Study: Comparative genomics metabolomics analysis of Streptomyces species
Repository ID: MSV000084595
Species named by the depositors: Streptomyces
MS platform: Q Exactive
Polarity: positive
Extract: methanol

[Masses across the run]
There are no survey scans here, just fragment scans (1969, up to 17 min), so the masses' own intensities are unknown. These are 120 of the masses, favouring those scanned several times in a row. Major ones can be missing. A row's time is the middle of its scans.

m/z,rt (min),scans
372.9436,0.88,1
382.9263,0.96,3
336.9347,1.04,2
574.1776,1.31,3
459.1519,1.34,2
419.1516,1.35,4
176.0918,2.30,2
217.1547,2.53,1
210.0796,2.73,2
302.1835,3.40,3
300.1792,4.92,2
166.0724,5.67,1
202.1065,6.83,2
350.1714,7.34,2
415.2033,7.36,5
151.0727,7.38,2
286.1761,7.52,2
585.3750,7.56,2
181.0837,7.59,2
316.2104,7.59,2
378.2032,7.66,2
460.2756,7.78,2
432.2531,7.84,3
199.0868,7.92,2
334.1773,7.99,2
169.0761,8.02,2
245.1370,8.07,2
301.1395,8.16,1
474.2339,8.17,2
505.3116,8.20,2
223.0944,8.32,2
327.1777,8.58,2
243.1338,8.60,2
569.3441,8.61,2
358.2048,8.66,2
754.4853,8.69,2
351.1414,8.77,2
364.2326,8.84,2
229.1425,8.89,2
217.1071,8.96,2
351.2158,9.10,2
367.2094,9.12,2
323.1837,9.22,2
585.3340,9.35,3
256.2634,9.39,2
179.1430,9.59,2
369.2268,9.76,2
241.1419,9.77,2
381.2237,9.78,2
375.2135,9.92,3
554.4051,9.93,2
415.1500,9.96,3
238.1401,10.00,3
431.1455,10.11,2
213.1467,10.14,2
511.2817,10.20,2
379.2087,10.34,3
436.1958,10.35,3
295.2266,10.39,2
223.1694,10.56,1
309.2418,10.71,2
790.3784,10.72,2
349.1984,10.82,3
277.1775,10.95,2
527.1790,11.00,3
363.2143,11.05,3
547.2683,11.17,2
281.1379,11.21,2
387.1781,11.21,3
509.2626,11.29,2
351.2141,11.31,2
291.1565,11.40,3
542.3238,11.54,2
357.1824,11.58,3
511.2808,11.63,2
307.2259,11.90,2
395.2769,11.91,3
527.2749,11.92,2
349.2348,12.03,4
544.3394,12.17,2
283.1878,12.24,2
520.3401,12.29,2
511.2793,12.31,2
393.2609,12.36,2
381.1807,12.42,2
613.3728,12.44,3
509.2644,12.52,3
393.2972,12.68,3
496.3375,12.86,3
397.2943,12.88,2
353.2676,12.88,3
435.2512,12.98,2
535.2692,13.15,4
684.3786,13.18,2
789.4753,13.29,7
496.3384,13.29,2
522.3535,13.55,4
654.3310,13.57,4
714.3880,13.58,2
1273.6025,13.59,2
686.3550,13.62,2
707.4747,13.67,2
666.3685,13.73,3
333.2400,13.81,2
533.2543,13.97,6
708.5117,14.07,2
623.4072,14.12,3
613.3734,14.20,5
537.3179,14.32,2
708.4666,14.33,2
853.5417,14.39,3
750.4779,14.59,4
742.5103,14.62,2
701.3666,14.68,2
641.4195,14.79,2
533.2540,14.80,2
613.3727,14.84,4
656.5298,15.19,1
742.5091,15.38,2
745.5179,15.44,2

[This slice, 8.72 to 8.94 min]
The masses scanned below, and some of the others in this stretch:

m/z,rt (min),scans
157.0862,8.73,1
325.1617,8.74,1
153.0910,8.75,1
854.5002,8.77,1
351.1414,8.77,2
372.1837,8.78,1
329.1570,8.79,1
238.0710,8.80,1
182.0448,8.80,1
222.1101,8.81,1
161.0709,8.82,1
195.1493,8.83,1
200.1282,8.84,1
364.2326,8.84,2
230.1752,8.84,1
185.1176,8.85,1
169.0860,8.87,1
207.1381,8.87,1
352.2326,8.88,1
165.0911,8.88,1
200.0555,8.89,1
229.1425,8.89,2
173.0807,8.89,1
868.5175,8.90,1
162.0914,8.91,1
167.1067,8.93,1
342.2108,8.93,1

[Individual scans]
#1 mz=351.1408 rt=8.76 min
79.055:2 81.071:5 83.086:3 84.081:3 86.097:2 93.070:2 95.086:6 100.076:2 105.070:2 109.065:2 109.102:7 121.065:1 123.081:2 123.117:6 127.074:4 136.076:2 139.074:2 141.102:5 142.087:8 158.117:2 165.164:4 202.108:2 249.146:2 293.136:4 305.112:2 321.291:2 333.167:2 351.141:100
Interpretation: Fragments with one fitting formula: 165.164 C12H21+, 158.117 C8H16NO2+, 142.087 C7H12NO2+, 141.102 C7H13N2O+, 136.076 C8H10NO+, 123.117 C9H15+, 123.081 C8H11O+, 121.065 C8H9O+, 109.102 C8H13+, 109.065 C7H9O+, 105.070 C8H9+, 100.076 C5H10NO+, 95.086 C7H11+, 93.070 C7H9+, 86.097 C5H12N+, 84.081 C5H10N+, 81.071 C6H9+, 79.055 C6H7+. Often a marker: 136.076 (tyrosine immonium), 86.097 (leucine or isoleucine immonium), 84.081 (lysine or pipecolate immonium); isomers are possible. Tentative formulas, best first: C14H19N6O5+, score 0.24.

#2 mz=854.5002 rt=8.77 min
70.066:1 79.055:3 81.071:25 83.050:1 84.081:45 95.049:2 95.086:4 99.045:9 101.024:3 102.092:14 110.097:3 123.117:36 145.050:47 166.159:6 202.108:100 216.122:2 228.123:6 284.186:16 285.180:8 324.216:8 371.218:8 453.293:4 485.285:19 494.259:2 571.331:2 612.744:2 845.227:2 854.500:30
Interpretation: Fragments with one fitting formula: 166.159 C11H20N+, 145.050 C6H9O4+, 123.117 C9H15+, 102.092 C5H12NO+, 99.045 C5H7O2+, 84.081 C5H10N+, 81.071 C6H9+. Often a marker: 84.081 (lysine or pipecolate immonium); isomers are possible.

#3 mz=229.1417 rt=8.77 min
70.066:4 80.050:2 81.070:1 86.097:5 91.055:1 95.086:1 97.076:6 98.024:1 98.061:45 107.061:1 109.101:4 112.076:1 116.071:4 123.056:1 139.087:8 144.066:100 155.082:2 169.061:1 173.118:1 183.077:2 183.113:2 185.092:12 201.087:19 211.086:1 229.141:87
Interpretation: Fragments with one fitting formula: 97.076 C5H9N2+, 86.097 C5H12N+.

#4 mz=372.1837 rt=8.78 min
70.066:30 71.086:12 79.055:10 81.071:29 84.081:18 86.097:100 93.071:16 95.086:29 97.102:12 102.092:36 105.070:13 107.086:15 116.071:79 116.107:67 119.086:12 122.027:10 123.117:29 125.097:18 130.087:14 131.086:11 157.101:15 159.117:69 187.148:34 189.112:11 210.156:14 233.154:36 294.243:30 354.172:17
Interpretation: Tentative composition C18H30NO5S+. This ion alone may not settle the call.
Peaks: 233.154 C15H21O2+ (loss of C3H9NO3S) | 189.112 C9H17O4+ (loss of C9H13NOS) | 187.148 C14H19+ (loss of C4H11NO5S) | 159.117 C12H15+ | 157.101 C12H13+ | 131.086 C10H11+ | 130.087 C6H12NO2+ | 125.097 C8H13O+ | 123.117 C9H15+ | 122.027 C3H8NO2S+ | 119.086 C9H11+ | 116.107 C6H14NO+ | 116.071 C5H10NO2+ | 107.086 C8H11+ | 105.070 C8H9+ | 102.092 C5H12NO+ | 97.102 C7H13+ | 95.086 C7H11+ | 93.071 C7H9+ | 86.097 C5H12N+ | 84.081 C5H10N+ | 81.071 C6H9+ | 79.055 C6H7+ | 71.086 C5H11+ | 70.066 C4H8N+

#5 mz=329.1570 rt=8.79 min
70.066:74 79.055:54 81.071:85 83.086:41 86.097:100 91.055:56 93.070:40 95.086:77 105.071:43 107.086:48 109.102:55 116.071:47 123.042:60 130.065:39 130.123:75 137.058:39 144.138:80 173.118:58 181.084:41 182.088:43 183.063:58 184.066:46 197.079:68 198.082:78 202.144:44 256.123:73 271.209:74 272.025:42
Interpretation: Fragments with one fitting formula: 173.118 C9H17O3+, 144.138 C8H18NO+, 130.123 C7H16NO+, 130.065 C9H8N+, 116.071 C5H10NO2+, 107.086 C8H11+, 105.071 C8H9+, 95.086 C7H11+, 93.070 C7H9+, 86.097 C5H12N+, 83.086 C6H11+. Often a marker: 130.065 (indole methylene), 86.097 (leucine or isoleucine immonium); isomers are possible.

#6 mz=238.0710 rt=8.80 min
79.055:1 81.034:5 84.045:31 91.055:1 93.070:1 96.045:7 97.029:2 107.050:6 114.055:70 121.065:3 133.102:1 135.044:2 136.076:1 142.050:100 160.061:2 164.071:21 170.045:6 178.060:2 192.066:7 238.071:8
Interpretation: [M+H]+ of C11H11NO5; best candidate, uncertain: O=C(CN1C(=O)CCC1C(=O)O)c1ccco1. Class: Carboxylic acids and derivatives.
Candidates for C11H11NO5 [M+H]+, with the chance of each: O=C(CN1C(=O)CCC1C(=O)O)c1ccco1 (68%) | something else (32%)
Peaks: 238.071 precursor | 192.066 C10H10NO3+ (loss of CH2O2) | 170.045 C7H8NO4+ (loss of C4H4O) | 164.071 C9H10NO2+ (loss of C2H2O3) | 142.050 C6H8NO3+ (loss of C5H4O2) | 114.055 C5H8NO2+ (loss of C6H4O3) | 107.050 C7H7O+ (loss of C4H5NO4) | 96.045 C5H6NO+ (loss of C6H6O4) | 84.045 C4H6NO+ (loss of C7H6O4) | 81.034 C5H5O+ (loss of C6H7NO4)

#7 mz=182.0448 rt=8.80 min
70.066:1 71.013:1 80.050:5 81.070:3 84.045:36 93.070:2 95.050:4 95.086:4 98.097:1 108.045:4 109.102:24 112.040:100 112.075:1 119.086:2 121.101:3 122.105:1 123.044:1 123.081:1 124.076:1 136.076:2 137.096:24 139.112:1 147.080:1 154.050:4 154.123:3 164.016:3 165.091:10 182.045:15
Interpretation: Tentatively Clavulanic acid, O=C(O)C1C(=CCO)OC2CC(=O)N21 or a related isomer (C8H9NO5, [M+H-H2O]+). This ion alone may not settle the call.
Peaks: 182.045 precursor | 112.040 C5H6NO2+ (loss of C3H2O2) | 84.045 C4H6NO+ (loss of C4H2O3) | 80.050 C5H6N+ (loss of C3H2O4)

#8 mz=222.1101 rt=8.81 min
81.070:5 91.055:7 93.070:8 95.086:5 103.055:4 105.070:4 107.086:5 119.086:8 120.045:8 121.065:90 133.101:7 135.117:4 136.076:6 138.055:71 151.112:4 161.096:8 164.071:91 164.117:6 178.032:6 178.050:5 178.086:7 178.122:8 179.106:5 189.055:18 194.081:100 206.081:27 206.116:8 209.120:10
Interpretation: Composition C10H17NNaO3+; not identified further. This ion alone may not settle the call.

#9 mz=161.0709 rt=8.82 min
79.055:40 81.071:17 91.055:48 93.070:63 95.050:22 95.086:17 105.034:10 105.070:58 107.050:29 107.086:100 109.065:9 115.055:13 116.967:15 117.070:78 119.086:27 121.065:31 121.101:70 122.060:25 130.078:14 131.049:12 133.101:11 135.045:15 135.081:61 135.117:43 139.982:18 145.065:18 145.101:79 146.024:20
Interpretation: Tentative composition C9H9N2O+. Much of the strong signal is not assigned to this ion.

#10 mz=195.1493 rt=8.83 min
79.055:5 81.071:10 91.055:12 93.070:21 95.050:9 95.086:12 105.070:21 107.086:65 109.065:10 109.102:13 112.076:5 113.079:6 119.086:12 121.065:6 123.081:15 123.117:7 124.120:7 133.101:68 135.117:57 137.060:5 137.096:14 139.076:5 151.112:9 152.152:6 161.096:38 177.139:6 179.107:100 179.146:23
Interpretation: Composition C11H19N2O+; not identified further. This scan alone may not settle the call.
Peaks: 177.139 C11H17N2+ (loss of H2O) | 151.112 C10H15O+ (loss of CH4N2) | 137.096 C9H13O+ (loss of C2H6N2) | 135.117 C10H15+ (loss of CH4N2O) | 133.101 C10H13+ (loss of CH6N2O) | 123.117 C9H15+ (loss of C2H4N2O) | 123.081 C8H11O+ (loss of C3H8N2) | 121.065 C8H9O+ (loss of C3H10N2) | 119.086 C9H11+ (loss of C2H8N2O) | 112.076 C6H10NO+ (loss of C5H9N) | 109.102 C8H13+ (loss of C3H6N2O) | 109.065 C7H9O+ (loss of C4H10N2) | 107.086 C8H11+ (loss of C3H8N2O) | 105.070 C8H9+ (loss of C3H10N2O) | 95.086 C7H11+ (loss of C4H8N2O) | 95.050 C6H7O+ (loss of C5H12N2) | 93.070 C7H9+ (loss of C4H10N2O) | 91.055 C7H7+ (loss of C4H12N2O) | 81.071 C6H9+ (loss of C5H10N2O) | 79.055 C6H7+ (loss of C5H12N2O)

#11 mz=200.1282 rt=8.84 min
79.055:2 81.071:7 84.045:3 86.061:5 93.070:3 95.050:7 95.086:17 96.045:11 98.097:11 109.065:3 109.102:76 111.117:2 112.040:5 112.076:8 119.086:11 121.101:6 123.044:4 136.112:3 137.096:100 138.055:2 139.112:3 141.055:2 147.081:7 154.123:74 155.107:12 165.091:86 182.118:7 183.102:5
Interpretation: Ion C10H18NO3+, likely [M+H]+ of C10H17NO3; structure open.
Peaks: 183.102 C10H15O3+ (loss of NH3) | 182.118 C10H16NO2+ (loss of H2O) | 165.091 C10H13O2+ (loss of H2O + NH3) | 155.107 C9H15O2+ (loss of CH3NO) | 154.123 C9H16NO+ (loss of CH2O2) | 147.081 C10H11O+ (loss of 2 H2O + NH3) | 137.096 C9H13O+ (loss of CH5NO2) | 123.044 C7H7O2+ | 121.101 C9H13+ (loss of CH5NO3) | 119.086 C9H11+ | 112.076 C6H10NO+ (loss of C4H8O2) | 112.040 C5H6NO2+ (loss of C5H12O) | 109.102 C8H13+ (loss of C2H5NO3) | 98.097 C6H12N+ (loss of C4H6O3) | 96.045 C5H6NO+ (loss of C5H12O2) | 95.086 C7H11+ (loss of C3H7NO3) | 95.050 C6H7O+ (loss of C4H11NO2) | 86.061 C4H8NO+ (loss of C6H10O2) | 81.071 C6H9+ (loss of C4H9NO3)

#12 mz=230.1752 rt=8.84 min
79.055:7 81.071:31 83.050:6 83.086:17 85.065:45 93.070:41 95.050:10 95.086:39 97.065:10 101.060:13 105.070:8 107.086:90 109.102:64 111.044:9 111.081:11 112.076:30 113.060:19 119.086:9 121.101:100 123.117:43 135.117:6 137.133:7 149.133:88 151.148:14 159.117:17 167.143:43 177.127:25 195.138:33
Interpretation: Composition C12H24NO3+; not identified further.
Peaks: 195.138 C12H19O2+ (loss of H2O + NH3) | 177.127 C12H17O+ (loss of 2 H2O + NH3) | 167.143 C11H19O+ (loss of CH5NO2) | 159.117 C12H15+ | 151.148 C11H19+ (loss of CH5NO3) | 149.133 C11H17+ | 137.133 C10H17+ (loss of C2H7NO3) | 135.117 C10H15+ | 123.117 C9H15+ (loss of C3H9NO3) | 121.101 C9H13+ | 119.086 C9H11+ | 113.060 C6H9O2+ (loss of C6H15NO) | 111.081 C7H11O+ (loss of C5H13NO2) | 111.044 C6H7O2+ | 109.102 C8H13+ (loss of C4H11NO3) | 107.086 C8H11+ | 105.070 C8H9+ | 101.060 C5H9O2+ (loss of C7H15NO) | 97.065 C6H9O+ (loss of C6H15NO2) | 95.086 C7H11+ (loss of C5H13NO3) | 95.050 C6H7O+ | 93.070 C7H9+ | 85.065 C5H9O+ (loss of C7H15NO2) | 83.086 C6H11+ (loss of C6H13NO3) | 83.050 C5H7O+ (loss of C7H17NO2) | 81.071 C6H9+ (loss of C6H15NO3) | 79.055 C6H7+

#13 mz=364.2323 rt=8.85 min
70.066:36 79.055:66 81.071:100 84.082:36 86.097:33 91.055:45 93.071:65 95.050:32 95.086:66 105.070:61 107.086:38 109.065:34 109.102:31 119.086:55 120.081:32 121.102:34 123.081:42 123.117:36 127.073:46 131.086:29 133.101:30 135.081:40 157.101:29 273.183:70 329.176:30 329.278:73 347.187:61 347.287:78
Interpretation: Fragments with one fitting formula: 157.101 C12H13+, 135.081 C9H11O+, 133.101 C10H13+, 131.086 C10H11+, 123.117 C9H15+, 123.081 C8H11O+, 121.102 C9H13+, 120.081 C8H10N+, 119.086 C9H11+, 109.102 C8H13+, 109.065 C7H9O+, 107.086 C8H11+, 105.070 C8H9+, 95.086 C7H11+, 95.050 C6H7O+, 93.071 C7H9+, 91.055 C7H7+, 81.071 C6H9+, 79.055 C6H7+. Often a marker: 120.081 (phenylalanine immonium), 91.055 (benzyl or tropylium); isomers are possible.

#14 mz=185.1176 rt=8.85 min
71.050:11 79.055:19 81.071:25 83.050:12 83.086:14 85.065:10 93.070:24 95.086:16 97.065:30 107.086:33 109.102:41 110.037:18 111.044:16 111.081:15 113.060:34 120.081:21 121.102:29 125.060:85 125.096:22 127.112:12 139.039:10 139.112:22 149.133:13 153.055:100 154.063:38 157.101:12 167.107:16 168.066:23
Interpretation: Neutral losses: H2O to 167.107, CH2O2 to 139.112, C2H4O2 to 125.096, CH2O2 + H2O to 121.102. Fragments with one fitting formula: 139.112 C9H15O+, 127.112 C8H15O+, 125.096 C8H13O+, 125.060 C7H9O2+, 121.102 C9H13+, 120.081 C8H10N+, 113.060 C6H9O2+, 111.081 C7H11O+, 111.044 C6H7O2+, 109.102 C8H13+, 107.086 C8H11+, 97.065 C6H9O+, 95.086 C7H11+, 93.070 C7H9+, 85.065 C5H9O+, 83.086 C6H11+, 83.050 C5H7O+, 81.071 C6H9+, 79.055 C6H7+. Often a marker: 120.081 (phenylalanine immonium); isomers are possible.

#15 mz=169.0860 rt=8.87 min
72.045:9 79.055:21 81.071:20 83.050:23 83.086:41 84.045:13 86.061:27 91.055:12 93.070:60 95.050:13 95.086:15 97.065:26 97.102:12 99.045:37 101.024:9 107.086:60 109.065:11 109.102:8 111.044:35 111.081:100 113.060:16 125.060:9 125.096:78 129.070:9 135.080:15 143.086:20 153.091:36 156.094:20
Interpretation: Ion C9H13O3+, likely [M+H]+ of C9H12O3; structure open.
Peaks: 125.096 C8H13O+ (loss of CO2) | 125.060 C7H9O2+ (loss of C2H4O) | 113.060 C6H9O2+ (loss of C3H4O) | 111.081 C7H11O+ (loss of C2H2O2) | 111.044 C6H7O2+ (loss of C3H6O) | 109.065 C7H9O+ (loss of C2H4O2) | 107.086 C8H11+ (loss of CH2O3) | 101.024 C4H5O3+ (loss of C5H8) | 99.045 C5H7O2+ (loss of C4H6O) | 97.102 C7H13+ (loss of C2O3) | 97.065 C6H9O+ (loss of C3H4O2) | 95.086 C7H11+ (loss of C2H2O3) | 95.050 C6H7O+ (loss of C3H6O2) | 93.070 C7H9+ (loss of C2H4O3) | 91.055 C7H7+ (loss of C2H6O3) | 83.086 C6H11+ (loss of C3H2O3) | 83.050 C5H7O+ (loss of C4H6O2) | 81.071 C6H9+ (loss of C3H4O3) | 79.055 C6H7+ (loss of C3H6O3)

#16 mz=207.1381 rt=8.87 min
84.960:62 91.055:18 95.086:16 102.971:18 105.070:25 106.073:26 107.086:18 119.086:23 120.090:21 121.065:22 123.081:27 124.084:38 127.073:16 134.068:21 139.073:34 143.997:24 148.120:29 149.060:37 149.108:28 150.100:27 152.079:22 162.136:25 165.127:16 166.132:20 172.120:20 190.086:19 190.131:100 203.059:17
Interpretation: Neutral losses: C2H2O to 165.127. Fragments with one fitting formula: 149.108 C9H13N2+, 123.081 C8H11O+, 121.065 C8H9O+, 119.086 C9H11+, 107.086 C8H11+, 105.070 C8H9+, 95.086 C7H11+, 91.055 C7H7+. Often a marker: 91.055 (benzyl or tropylium); isomers are possible.

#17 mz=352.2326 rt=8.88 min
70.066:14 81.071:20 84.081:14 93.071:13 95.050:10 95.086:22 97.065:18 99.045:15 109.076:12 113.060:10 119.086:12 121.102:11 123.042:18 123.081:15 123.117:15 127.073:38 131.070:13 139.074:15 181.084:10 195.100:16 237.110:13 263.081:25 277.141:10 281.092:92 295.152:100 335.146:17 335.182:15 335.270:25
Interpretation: Fragments with one fitting formula: 123.117 C9H15+, 123.081 C8H11O+, 121.102 C9H13+, 119.086 C9H11+, 113.060 C6H9O2+, 109.076 C6H9N2+, 99.045 C5H7O2+, 97.065 C6H9O+, 95.086 C7H11+, 95.050 C6H7O+, 93.071 C7H9+, 84.081 C5H10N+, 81.071 C6H9+.

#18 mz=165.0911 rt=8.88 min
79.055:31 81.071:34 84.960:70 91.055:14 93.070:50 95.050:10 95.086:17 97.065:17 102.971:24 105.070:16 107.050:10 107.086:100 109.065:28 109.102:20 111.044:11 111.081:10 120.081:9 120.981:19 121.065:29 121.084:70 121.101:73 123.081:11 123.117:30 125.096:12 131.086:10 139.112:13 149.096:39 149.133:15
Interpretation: Composition C10H13O2+; not identified further.
Peaks: 123.081 C8H11O+ (loss of C2H2O) | 121.101 C9H13+ (loss of CO2) | 121.065 C8H9O+ (loss of C2H4O) | 111.081 C7H11O+ (loss of C3H2O) | 111.044 C6H7O2+ (loss of C4H6) | 109.102 C8H13+ (loss of C2O2) | 109.065 C7H9O+ (loss of C3H4O) | 107.086 C8H11+ (loss of C2H2O2) | 107.050 C7H7O+ (loss of C3H6O) | 105.070 C8H9+ (loss of C2H4O2) | 97.065 C6H9O+ (loss of C4H4O) | 95.086 C7H11+ (loss of C3H2O2) | 95.050 C6H7O+ (loss of C4H6O) | 93.070 C7H9+ (loss of C3H4O2) | 91.055 C7H7+ (loss of C3H6O2) | 81.071 C6H9+ (loss of C4H4O2) | 79.055 C6H7+ (loss of C4H6O2)

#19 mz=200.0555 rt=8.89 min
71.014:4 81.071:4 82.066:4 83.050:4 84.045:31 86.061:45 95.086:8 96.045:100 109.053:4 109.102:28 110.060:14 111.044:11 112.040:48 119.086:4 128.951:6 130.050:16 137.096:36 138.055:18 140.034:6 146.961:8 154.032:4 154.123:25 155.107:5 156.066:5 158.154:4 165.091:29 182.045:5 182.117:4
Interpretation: Tentatively Clavulanic acid, O=C(O)C1C(=CCO)OC2CC(=O)N21 or a related isomer (C8H9NO5, [M+H]+).
Candidates for C8H9NO5 [M+H]+, with the chance of each: Clavulanic acid, O=C(O)C1C(=CCO)OC2CC(=O)N21 (44%) | 2-(prop-2-ynoylamino)pentanedioic acid, C#CC(=O)NC(CCC(=O)O)C(=O)O (25%) | something else (31%)
Peaks: 182.045 C8H8NO4+ (loss of H2O) | 156.066 C7H10NO3+ (loss of CO2) | 140.034 C6H6NO3+ (loss of C2H4O2) | 138.055 C7H8NO2+ (loss of CH2O3) | 130.050 C5H8NO3+ (loss of C3H2O2) | 112.040 C5H6NO2+ (loss of C3H4O3) | 111.044 C6H7O2+ (loss of C2H3NO3) | 110.060 C6H8NO+ (loss of C2H2O4) | 96.045 C5H6NO+ (loss of C3H4O4) | 86.061 C4H8NO+ (loss of C4H2O4) | 84.045 C4H6NO+ (loss of C4H4O4) | 82.066 C5H8N+ (loss of C3H2O5) | 81.071 C6H9+ (loss of C2HNO5)

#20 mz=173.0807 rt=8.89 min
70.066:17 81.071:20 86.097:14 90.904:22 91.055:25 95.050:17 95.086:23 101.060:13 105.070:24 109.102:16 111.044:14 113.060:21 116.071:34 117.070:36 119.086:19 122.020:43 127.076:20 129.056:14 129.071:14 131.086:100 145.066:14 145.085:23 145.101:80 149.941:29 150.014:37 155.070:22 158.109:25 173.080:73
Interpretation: Neutral losses: H2O to 155.070, CH2O2 to 127.076, C2H4O2 to 113.060. Fragments with one fitting formula: 155.070 C8H11O3+, 127.076 C7H11O2+, 119.086 C9H11+, 116.071 C5H10NO2+, 113.060 C6H9O2+, 111.044 C6H7O2+, 105.070 C8H9+, 101.060 C5H9O2+, 95.086 C7H11+, 95.050 C6H7O+, 81.071 C6H9+.

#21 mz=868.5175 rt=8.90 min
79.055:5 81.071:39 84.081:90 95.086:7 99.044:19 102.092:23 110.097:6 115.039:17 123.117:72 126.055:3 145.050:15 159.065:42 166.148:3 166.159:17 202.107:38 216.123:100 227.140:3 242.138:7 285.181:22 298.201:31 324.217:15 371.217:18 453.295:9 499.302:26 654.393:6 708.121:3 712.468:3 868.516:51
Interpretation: Fragments with one fitting formula: 166.159 C11H20N+, 159.065 C7H11O4+, 145.050 C6H9O4+, 123.117 C9H15+, 115.039 C5H7O3+, 110.097 C7H12N+, 102.092 C5H12NO+, 99.044 C5H7O2+, 95.086 C7H11+, 84.081 C5H10N+, 81.071 C6H9+. Often a marker: 84.081 (lysine or pipecolate immonium); isomers are possible.

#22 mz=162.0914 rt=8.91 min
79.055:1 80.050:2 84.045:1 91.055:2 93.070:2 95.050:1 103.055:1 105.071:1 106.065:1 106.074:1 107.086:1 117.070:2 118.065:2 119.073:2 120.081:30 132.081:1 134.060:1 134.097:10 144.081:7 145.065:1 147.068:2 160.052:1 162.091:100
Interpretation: Composition C10H12NO+; not identified further.
Peaks: 162.091 precursor | 144.081 C10H10N+ (loss of H2O) | 134.097 C9H12N+ (loss of CO) | 120.081 C8H10N+ (loss of C2H2O) | 118.065 C8H8N+ (loss of C2H4O) | 117.070 C9H9+ (loss of CH3NO) | 95.050 C6H7O+ (loss of C4H5N) | 93.070 C7H9+ (loss of C3H3NO) | 91.055 C7H7+ (loss of C3H5NO) | 80.050 C5H6N+ (loss of C5H6O)

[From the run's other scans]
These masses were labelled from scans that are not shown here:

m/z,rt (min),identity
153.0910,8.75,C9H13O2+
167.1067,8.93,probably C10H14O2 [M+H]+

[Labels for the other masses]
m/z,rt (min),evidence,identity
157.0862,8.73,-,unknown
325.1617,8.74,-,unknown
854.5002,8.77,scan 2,unknown
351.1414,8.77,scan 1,unknown
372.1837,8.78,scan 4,tentatively C18H30NO5S+
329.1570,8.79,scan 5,unknown
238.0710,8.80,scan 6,"tentatively O=C(CN1C(=O)CCC1C(=O)O)c1ccco1, C11H11NO5 [M+H]+"
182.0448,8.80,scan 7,"tentatively Clavulanic acid or an isomer, C8H9NO5 [M+H-H2O]+"
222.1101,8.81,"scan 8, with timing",probably [M+Na]+ of the molecule that gives 200.1282 (C10H17NO3)
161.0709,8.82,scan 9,tentatively C9H9N2O+ (the spectrum may be mixed)
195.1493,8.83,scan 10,probably C11H19N2O+
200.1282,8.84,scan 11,probably C10H17NO3 [M+H]+
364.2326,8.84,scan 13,unknown
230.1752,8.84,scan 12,C12H24NO3+
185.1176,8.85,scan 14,unknown
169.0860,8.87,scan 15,probably C9H12O3 [M+H]+
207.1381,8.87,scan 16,unknown
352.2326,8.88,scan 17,unknown
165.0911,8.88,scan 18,C10H13O2+
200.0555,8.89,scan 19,"tentatively Clavulanic acid or an isomer, C8H9NO5 [M+H]+"
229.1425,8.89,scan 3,unknown
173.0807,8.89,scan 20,unknown
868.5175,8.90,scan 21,unknown
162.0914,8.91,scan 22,C10H12NO+
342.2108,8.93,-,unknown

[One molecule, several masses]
- At 8.84 min, 2 masses probably come from one molecule, C10H17NO3: 200.1282 [M+H]+ and 222.1101 [M+Na]+.